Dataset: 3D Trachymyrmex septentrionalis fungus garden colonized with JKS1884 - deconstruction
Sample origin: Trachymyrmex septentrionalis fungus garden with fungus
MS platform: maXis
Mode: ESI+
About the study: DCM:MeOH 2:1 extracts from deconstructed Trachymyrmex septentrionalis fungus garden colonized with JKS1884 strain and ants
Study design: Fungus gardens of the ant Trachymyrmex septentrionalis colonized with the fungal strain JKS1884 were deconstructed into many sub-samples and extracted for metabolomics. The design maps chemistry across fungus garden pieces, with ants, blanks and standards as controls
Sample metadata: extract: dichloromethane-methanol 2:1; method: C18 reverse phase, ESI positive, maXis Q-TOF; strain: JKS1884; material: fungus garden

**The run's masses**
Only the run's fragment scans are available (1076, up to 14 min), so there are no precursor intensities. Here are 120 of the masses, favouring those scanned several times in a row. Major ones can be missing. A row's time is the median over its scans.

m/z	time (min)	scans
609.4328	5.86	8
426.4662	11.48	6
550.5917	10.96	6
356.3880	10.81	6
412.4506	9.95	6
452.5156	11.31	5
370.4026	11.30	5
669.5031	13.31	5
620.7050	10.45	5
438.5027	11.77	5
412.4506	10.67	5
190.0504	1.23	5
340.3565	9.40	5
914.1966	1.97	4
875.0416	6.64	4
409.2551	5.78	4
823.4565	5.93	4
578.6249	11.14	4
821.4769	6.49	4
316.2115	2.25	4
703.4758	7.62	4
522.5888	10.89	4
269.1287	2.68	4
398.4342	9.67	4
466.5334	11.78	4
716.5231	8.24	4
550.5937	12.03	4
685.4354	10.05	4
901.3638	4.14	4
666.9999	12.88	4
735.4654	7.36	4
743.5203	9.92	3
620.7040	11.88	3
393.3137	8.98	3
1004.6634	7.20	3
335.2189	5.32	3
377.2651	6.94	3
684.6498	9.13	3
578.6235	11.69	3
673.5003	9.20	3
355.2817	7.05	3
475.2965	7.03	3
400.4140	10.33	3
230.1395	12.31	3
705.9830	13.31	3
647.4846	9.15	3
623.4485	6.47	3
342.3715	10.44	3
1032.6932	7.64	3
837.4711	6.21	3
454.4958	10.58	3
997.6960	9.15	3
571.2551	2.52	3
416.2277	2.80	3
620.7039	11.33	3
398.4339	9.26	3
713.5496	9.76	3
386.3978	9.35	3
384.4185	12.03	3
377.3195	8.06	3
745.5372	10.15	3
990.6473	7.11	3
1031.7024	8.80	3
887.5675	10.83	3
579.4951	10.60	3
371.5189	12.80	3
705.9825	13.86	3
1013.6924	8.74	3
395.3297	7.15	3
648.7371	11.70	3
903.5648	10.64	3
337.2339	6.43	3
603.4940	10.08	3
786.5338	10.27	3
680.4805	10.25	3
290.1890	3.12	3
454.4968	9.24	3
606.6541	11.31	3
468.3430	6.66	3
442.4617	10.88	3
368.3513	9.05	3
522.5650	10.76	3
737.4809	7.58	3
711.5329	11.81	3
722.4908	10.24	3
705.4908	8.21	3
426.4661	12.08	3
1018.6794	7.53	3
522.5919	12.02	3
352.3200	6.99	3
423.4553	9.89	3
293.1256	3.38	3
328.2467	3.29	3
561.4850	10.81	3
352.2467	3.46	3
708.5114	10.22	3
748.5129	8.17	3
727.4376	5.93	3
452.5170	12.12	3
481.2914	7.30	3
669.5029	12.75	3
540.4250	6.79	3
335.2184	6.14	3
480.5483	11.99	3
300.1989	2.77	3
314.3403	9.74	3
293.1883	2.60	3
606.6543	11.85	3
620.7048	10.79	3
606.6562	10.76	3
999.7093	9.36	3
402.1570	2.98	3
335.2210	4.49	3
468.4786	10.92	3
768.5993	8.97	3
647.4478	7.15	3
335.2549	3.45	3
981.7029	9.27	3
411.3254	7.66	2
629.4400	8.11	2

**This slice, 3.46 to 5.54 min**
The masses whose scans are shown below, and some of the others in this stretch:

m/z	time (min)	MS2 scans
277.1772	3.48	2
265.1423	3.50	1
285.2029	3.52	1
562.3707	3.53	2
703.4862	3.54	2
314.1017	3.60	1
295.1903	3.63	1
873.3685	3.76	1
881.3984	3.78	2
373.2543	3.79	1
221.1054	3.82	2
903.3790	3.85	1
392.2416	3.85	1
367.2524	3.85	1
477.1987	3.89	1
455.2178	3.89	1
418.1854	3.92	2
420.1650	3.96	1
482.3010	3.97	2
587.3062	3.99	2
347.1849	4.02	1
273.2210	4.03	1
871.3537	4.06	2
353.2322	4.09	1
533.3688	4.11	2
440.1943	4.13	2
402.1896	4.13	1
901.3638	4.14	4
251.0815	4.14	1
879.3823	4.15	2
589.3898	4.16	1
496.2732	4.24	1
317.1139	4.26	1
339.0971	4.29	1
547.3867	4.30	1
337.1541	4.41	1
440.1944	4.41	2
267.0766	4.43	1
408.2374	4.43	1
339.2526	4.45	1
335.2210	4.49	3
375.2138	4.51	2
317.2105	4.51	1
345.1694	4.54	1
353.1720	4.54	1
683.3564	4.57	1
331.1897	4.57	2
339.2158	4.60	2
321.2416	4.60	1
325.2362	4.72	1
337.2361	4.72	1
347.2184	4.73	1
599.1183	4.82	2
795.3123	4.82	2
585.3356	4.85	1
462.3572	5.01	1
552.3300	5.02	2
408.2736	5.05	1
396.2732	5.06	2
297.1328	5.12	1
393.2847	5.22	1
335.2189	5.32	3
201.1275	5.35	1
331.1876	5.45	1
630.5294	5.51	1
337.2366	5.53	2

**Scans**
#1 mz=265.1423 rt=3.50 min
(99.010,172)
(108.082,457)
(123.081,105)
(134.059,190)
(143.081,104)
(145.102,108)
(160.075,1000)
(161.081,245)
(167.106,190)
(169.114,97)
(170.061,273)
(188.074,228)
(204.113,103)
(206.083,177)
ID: By mass alone: 145.102 C11H13+, 143.081 C6H11N2O2+.

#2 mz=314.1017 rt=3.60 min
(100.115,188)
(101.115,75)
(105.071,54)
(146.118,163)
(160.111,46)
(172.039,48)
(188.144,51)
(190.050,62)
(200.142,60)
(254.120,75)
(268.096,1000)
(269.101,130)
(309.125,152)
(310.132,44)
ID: C17H16NO5+; most likely C17H15NO5 as [M+H]+. No structure assigned. (p = 0.95).
Chance of each structure for C17H15NO5 [M+H]+: O=C(O)C(Cc1ccccc1)N1Cc2c(O)cc(O)cc2C1=O (in silico) (19%) | not listed (81%)
Fragment ions: 105.071 = C8H9+ | 172.039 = C10H6NO2+ | 190.050 = C10H8NO3+ | 268.096 = C16H14NO3+

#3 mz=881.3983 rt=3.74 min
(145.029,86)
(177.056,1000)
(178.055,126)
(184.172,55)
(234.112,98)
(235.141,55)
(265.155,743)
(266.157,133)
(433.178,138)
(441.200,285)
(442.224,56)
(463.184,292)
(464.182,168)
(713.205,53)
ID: Ion formula probably C48H57N4O12+. This ion alone may not settle the call. (p = 0.72).
Fragment ions: 145.029 = C9H5O2+ | 234.112 = C13H16NO3+ | 235.141 = C8H19N4O4+ | 265.155 = C14H21N2O3+ | 442.224 = C25H32NO6+ | 464.182 = C25H26N3O6+

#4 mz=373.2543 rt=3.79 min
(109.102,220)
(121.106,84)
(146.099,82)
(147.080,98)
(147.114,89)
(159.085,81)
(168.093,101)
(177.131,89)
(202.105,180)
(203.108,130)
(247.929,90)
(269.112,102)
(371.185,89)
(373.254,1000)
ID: Not annotated.

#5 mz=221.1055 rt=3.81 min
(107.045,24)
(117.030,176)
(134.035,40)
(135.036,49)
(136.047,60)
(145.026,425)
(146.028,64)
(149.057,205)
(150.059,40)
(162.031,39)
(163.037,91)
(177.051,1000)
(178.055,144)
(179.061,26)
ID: Reads as calcium adduct ion (CaC6H19N3O3+). (p = 0.62)

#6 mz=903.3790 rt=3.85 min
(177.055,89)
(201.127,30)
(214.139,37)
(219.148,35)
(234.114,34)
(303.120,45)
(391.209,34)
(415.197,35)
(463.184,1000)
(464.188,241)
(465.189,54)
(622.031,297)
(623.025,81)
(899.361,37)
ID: The ion is C48H56N4NaO12+. This ion alone may not settle the call. (p = 0.95).
Fragment ions: 177.055 = C10H9O3+

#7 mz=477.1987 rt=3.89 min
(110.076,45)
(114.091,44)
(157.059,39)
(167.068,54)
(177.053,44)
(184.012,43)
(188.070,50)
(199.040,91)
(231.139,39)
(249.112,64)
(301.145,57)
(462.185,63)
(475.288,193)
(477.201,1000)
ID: C25H30N2NaO6+; most likely C25H30N2O6 as [M+Na]+. No structure assigned. (p = 0.93). Likely class: Cinnamic acids and derivatives. This ion alone may not settle the call.
Fragment ions: 114.091 = C6H12NO+ | 157.059 = C4H10N2NaO3+ | 167.068 = C7H12NaO3+ | 177.053 = C8H10NaO3+ | 184.012 = C6H4N2O5+• | 188.070 = C11H10NO2+ | 199.040 = C12H7O3+ | 231.139 = C15H19O2+ | 301.145 = C18H21O4+ | 477.201 = C25H30N2NaO6+ precursor

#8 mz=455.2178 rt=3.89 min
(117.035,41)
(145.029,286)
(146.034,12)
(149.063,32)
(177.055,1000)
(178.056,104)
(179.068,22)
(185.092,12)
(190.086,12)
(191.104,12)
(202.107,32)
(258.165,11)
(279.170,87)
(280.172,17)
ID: Comes out with scan 7, and the two masses fit one molecule, C25H30N2O6, as [M+Na]+ there and [M+H]+ here. The ion is then C25H31N2O6+.
Fragment ions: 117.035 = C8H5O+ | 145.029 = C9H5O2+ | 177.055 = C10H9O3+ | 279.170 = C15H23N2O3+

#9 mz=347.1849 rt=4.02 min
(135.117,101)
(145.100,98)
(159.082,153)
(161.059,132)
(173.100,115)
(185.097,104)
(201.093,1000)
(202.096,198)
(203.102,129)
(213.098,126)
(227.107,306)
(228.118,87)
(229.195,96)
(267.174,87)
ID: C20H27O5+; most likely C20H26O5 as [M+H]+. No structure assigned.

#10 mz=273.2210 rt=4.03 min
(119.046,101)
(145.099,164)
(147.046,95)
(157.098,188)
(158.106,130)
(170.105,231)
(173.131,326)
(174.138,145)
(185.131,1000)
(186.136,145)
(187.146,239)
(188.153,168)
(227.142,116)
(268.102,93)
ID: Ion formula probably C19H29O+. Some main peaks are unassigned, so the spectrum may be mixed.

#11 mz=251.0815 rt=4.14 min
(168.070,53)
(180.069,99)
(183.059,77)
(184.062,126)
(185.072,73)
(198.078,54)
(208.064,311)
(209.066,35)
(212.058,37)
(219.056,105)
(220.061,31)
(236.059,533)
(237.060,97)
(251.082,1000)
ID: C15H11N2O2+; most likely C15H10N2O2 as [M+H]+. No structure assigned. (p = 0.94).
Fragment ions: 180.069 = C12H8N2+• | 184.062 = C11H8N2O+• | 185.072 = C11H9N2O+ | 198.078 = C12H10N2O+• | 208.064 = C13H8N2O+• | 236.059 = C14H8N2O2+• | 251.082 = C15H11N2O2+ precursor

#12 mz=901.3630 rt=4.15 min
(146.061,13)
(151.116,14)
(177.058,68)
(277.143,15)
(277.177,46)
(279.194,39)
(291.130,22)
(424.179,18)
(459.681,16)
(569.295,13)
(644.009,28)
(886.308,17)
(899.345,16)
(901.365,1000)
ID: Ion formula probably C48H54N4NaO12+. This ion alone may not settle the call. (p = 0.72).
Fragment ions: 146.061 = C9H8NO+ | 177.058 = C13H7N+• | 279.194 = C15H28NaO3+ | 291.130 = C10H19N4O6+ | 901.365 = C48H54N4NaO12+ precursor

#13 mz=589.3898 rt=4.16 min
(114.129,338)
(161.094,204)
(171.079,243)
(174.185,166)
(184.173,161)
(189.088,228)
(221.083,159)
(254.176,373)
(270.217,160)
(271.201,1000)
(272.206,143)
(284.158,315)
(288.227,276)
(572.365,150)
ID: C27H53N6O8+; most likely C27H52N6O8 as [M+H]+. No structure assigned. A better scan would help confirm this. (p = 0.84).
Fragment ions: 114.129 = C7H16N+ | 171.079 = C10H9N3+• | 174.185 = C10H24NO+ | 221.083 = C13H9N4+ | 254.176 = C14H24NO3+ | 271.201 = C14H27N2O3+ | 572.365 = C27H50N5O8+

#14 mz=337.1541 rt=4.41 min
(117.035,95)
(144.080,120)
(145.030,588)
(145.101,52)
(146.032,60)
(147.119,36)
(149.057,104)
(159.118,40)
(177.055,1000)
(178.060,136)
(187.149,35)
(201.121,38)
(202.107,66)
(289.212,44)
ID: Ion formula probably C20H21N2O3+. A better scan would help confirm this. (p = 0.73).
Chance of each structure for C20H20N2O3 [M+H]+: COc1cc(C=CC(=O)NCCc2c[nH]c3ccccc23)ccc1O (24%) | COc1ccc(C=CC(=O)NCCc2c[nH]c3ccccc23)cc1O (6%) | COc1cc(C=CC(=O)NCCc2cc3ccccc3[nH]2)ccc1O (3%) | not listed (67%)
Fragment ions: 145.101 = C11H13+ | 177.055 = C10H9O3+

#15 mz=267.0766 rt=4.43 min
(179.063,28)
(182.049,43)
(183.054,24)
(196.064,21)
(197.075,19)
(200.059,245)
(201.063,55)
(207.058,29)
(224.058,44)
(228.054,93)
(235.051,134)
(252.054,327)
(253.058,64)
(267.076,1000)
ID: C15H11N2O3+; most likely C15H10N2O3 as [M+H]+. No structure assigned. (p = 0.82).
Chance of each structure for C15H10N2O3 [M+H]+: Nigakinone, COc1c(O)c(=O)n2c3ccccc3c3ccnc1c32 (12%) | COc1c(O)n2c3ccccc3c3ccnc(c1=O)c32 (9%) | not listed (79%)
Fragment ions: 182.049 = C11H6N2O+• | 200.059 = C11H8N2O2+• | 224.058 = C13H8N2O2+• | 228.054 = C12H8N2O3+• | 252.054 = C14H8N2O3+• | 267.076 = C15H11N2O3+ precursor

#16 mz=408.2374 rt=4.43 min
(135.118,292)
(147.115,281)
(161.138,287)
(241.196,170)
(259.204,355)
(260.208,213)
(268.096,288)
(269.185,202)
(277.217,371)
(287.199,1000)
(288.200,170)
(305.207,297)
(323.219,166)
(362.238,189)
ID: The ion is C22H34NO6+.

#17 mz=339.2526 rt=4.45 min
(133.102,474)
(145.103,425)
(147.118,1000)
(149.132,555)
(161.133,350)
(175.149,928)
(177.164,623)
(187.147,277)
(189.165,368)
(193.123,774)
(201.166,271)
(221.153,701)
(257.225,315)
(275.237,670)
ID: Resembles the [M+H]+ spectrum of Cupressicacid (C=CC(C)(O)CCC1C(=C)CCC2C(C)(C(=O)O)CCCC12C, m/z 321.2424); the precursor differs by +H2O. 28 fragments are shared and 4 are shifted. Ion formula C20H35O4+. The link is tentative.
Fragment ions: 133.102 = C10H13+ | 147.118 = C11H15+ | 149.132 = C11H17+ | 161.133 = C12H17+ | 175.149 = C13H19+ | 177.164 = C13H21+ | 189.165 = C14H21+ | 193.123 = C12H17O2+ | 221.153 = C14H21O2+ | 275.237 = C19H31O+

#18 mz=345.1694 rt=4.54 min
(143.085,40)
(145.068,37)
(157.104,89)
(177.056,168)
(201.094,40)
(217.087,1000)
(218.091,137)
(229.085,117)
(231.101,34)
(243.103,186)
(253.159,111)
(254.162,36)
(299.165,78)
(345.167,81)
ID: The ion is C20H25O5+. (p = 1.00).
Fragment ions: 143.085 = C11H11+ | 177.056 = C10H9O3+ | 217.087 = C13H13O3+ | 229.085 = C14H13O3+ | 243.103 = C15H15O3+ | 253.159 = C18H21O+ | 299.165 = C19H23O3+ | 345.167 = C20H25O5+ precursor

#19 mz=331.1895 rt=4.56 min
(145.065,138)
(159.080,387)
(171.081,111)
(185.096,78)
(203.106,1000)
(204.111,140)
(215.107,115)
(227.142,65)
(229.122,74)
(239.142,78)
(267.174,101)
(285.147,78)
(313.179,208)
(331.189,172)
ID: The ion is C20H27O4+. (p = 1.00).
Fragment ions: 145.065 = C10H9O+ | 159.080 = C11H11O+ | 171.081 = C12H11O+ | 185.096 = C13H13O+ | 203.106 = C13H15O2+ | 215.107 = C14H15O2+ | 229.122 = C15H17O2+ | 267.174 = C19H23O+ | 313.179 = C20H25O3+ | 331.189 = C20H27O4+ precursor

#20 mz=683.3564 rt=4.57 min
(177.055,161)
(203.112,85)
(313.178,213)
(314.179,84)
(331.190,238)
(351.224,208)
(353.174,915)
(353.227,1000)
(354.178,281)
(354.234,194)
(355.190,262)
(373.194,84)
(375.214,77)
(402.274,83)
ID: Ion formula probably C40H52NaO8+. (p = 0.58).
Fragment ions: 177.055 = C10H9O3+ | 313.178 = C18H26NaO3+ | 353.227 = C27H29+ | 375.214 = C20H32NaO5+

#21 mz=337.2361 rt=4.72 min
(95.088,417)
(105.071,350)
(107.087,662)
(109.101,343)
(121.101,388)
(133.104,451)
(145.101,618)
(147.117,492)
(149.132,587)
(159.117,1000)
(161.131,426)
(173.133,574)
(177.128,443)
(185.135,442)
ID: The ion is C20H33O4+.

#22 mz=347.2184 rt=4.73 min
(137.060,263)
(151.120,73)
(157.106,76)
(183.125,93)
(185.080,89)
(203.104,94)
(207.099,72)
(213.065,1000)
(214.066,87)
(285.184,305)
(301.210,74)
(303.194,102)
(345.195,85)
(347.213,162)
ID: The ion is C19H32NaO4+. This ion alone may not settle the call. Some main peaks are unassigned, so the spectrum may be mixed.

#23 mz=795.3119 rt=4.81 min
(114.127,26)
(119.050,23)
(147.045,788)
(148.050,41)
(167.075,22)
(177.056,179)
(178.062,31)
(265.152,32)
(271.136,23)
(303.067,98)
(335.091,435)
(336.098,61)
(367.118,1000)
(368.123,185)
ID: Ion formula probably C44H47N2O12+. (p = 0.61).
Fragment ions: 147.045 = C9H7O2+ | 335.091 = C20H15O5+ | 367.118 = C21H19O6+

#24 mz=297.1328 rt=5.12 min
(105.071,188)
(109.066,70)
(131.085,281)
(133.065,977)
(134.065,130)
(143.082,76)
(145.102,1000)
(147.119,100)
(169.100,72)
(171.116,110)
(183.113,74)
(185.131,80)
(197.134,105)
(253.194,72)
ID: The ion is C15H21O6+. (p = 0.99).
Fragment ions: 105.071 = C8H9+ | 109.066 = C7H9O+ | 131.085 = C10H11+ | 133.065 = C9H9O+ | 145.102 = C11H13+

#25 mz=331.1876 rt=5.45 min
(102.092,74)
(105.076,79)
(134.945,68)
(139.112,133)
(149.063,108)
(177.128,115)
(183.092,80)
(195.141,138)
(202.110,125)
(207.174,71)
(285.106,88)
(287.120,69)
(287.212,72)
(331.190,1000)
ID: Ion formula probably C18H28NaO4+. A better scan would help confirm this.

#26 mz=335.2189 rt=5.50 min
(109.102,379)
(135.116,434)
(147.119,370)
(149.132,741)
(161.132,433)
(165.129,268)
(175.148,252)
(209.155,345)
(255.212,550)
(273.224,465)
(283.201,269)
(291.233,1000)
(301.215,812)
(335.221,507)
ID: Ion formula probably C18H32NaO4+. A better scan would help confirm this.

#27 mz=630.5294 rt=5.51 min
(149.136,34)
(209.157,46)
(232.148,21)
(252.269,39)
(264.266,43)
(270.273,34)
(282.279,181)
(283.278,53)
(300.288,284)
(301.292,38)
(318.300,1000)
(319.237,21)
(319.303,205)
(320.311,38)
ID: Tentatively the lipid Cer 36:1;O6 (C36H71NO7, [M+H]+). (p = 0.78).
Fragment ions: 282.279 = C18H36NO+ | 318.300 = C18H40NO3+

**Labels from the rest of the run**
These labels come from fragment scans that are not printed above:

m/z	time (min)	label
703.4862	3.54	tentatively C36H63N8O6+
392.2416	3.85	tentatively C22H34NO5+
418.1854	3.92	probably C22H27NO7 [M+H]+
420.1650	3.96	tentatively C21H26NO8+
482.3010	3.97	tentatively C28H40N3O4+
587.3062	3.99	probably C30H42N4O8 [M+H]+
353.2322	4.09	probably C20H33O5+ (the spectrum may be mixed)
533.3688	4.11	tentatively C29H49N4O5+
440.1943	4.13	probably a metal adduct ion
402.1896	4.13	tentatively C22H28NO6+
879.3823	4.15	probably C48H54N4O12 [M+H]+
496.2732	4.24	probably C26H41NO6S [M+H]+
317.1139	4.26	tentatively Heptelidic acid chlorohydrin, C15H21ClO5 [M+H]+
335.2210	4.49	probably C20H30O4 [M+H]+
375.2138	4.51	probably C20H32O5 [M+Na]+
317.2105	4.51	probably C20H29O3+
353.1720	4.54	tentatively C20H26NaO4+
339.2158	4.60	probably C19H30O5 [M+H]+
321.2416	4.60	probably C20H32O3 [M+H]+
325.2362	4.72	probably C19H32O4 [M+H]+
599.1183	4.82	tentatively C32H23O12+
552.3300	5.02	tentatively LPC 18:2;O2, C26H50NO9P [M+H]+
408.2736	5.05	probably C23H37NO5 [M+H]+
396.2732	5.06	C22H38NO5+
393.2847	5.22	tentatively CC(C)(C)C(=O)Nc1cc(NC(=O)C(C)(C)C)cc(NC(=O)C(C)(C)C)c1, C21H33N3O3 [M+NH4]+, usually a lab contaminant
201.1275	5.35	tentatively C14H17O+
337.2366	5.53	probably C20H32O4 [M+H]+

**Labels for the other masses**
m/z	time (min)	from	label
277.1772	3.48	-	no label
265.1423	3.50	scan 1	no label
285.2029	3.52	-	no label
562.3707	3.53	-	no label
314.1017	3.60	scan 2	probably C17H15NO5 [M+H]+
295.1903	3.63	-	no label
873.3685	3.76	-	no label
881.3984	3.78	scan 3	tentatively C48H57N4O12+
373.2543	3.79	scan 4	no label
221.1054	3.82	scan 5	probably a calcium adduct ion
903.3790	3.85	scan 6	probably C48H56N4NaO12+
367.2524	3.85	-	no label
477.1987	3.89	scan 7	probably C25H30N2O6 [M+Na]+
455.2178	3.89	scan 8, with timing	probably [M+H]+ of the molecule that gives 477.1987 (C25H30N2O6)
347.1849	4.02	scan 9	probably C20H26O5 [M+H]+
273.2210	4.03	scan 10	tentatively C19H29O+ (the spectrum may be mixed)
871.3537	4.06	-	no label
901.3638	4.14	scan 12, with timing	probably [M+Na]+ of the molecule that gives 879.3823 (C48H54N4O12)
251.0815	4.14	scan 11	probably C15H10N2O2 [M+H]+
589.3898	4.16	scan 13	probably C27H52N6O8 [M+H]+
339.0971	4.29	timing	probably [M+Na]+ of the molecule that gives 317.1139 (tentatively Heptelidic acid chlorohydrin)
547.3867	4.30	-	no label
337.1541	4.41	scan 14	tentatively C20H21N2O3+
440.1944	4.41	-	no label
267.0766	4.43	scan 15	probably C15H10N2O3 [M+H]+
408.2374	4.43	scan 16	probably C22H34NO6+
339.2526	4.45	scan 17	C20H35O4+
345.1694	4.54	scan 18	C20H25O5+
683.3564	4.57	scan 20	tentatively C40H52NaO8+
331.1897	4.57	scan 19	C20H27O4+
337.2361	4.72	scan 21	probably C20H33O4+
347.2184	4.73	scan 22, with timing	probably [M+Na]+ of the molecule that gives 325.2362 (C19H32O4)
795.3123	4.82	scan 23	tentatively C44H47N2O12+
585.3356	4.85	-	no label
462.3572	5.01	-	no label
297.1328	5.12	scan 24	C15H21O6+
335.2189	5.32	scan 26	tentatively C18H32NaO4+
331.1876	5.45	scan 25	tentatively C18H28NaO4+
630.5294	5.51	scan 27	tentatively Cer 36:1;O6, C36H71NO7 [M+H]+

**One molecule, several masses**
- At 3.89 min, 2 masses probably come from one molecule, C25H30N2O6: 477.1987 [M+Na]+ and 455.2178 [M+H]+.
- At 4.15 min, 2 masses probably come from one molecule, C48H54N4O12: 879.3823 [M+H]+ and 901.3638 [M+Na]+.
- At 4.26 min, 2 masses probably come from one molecule, tentatively Heptelidic acid chlorohydrin (C15H21ClO5): 317.1139 [M+H]+ and 339.0971 [M+Na]+.
- At 4.72 min, 2 masses probably come from one molecule, C19H32O4: 325.2362 [M+H]+ and 347.2184 [M+Na]+.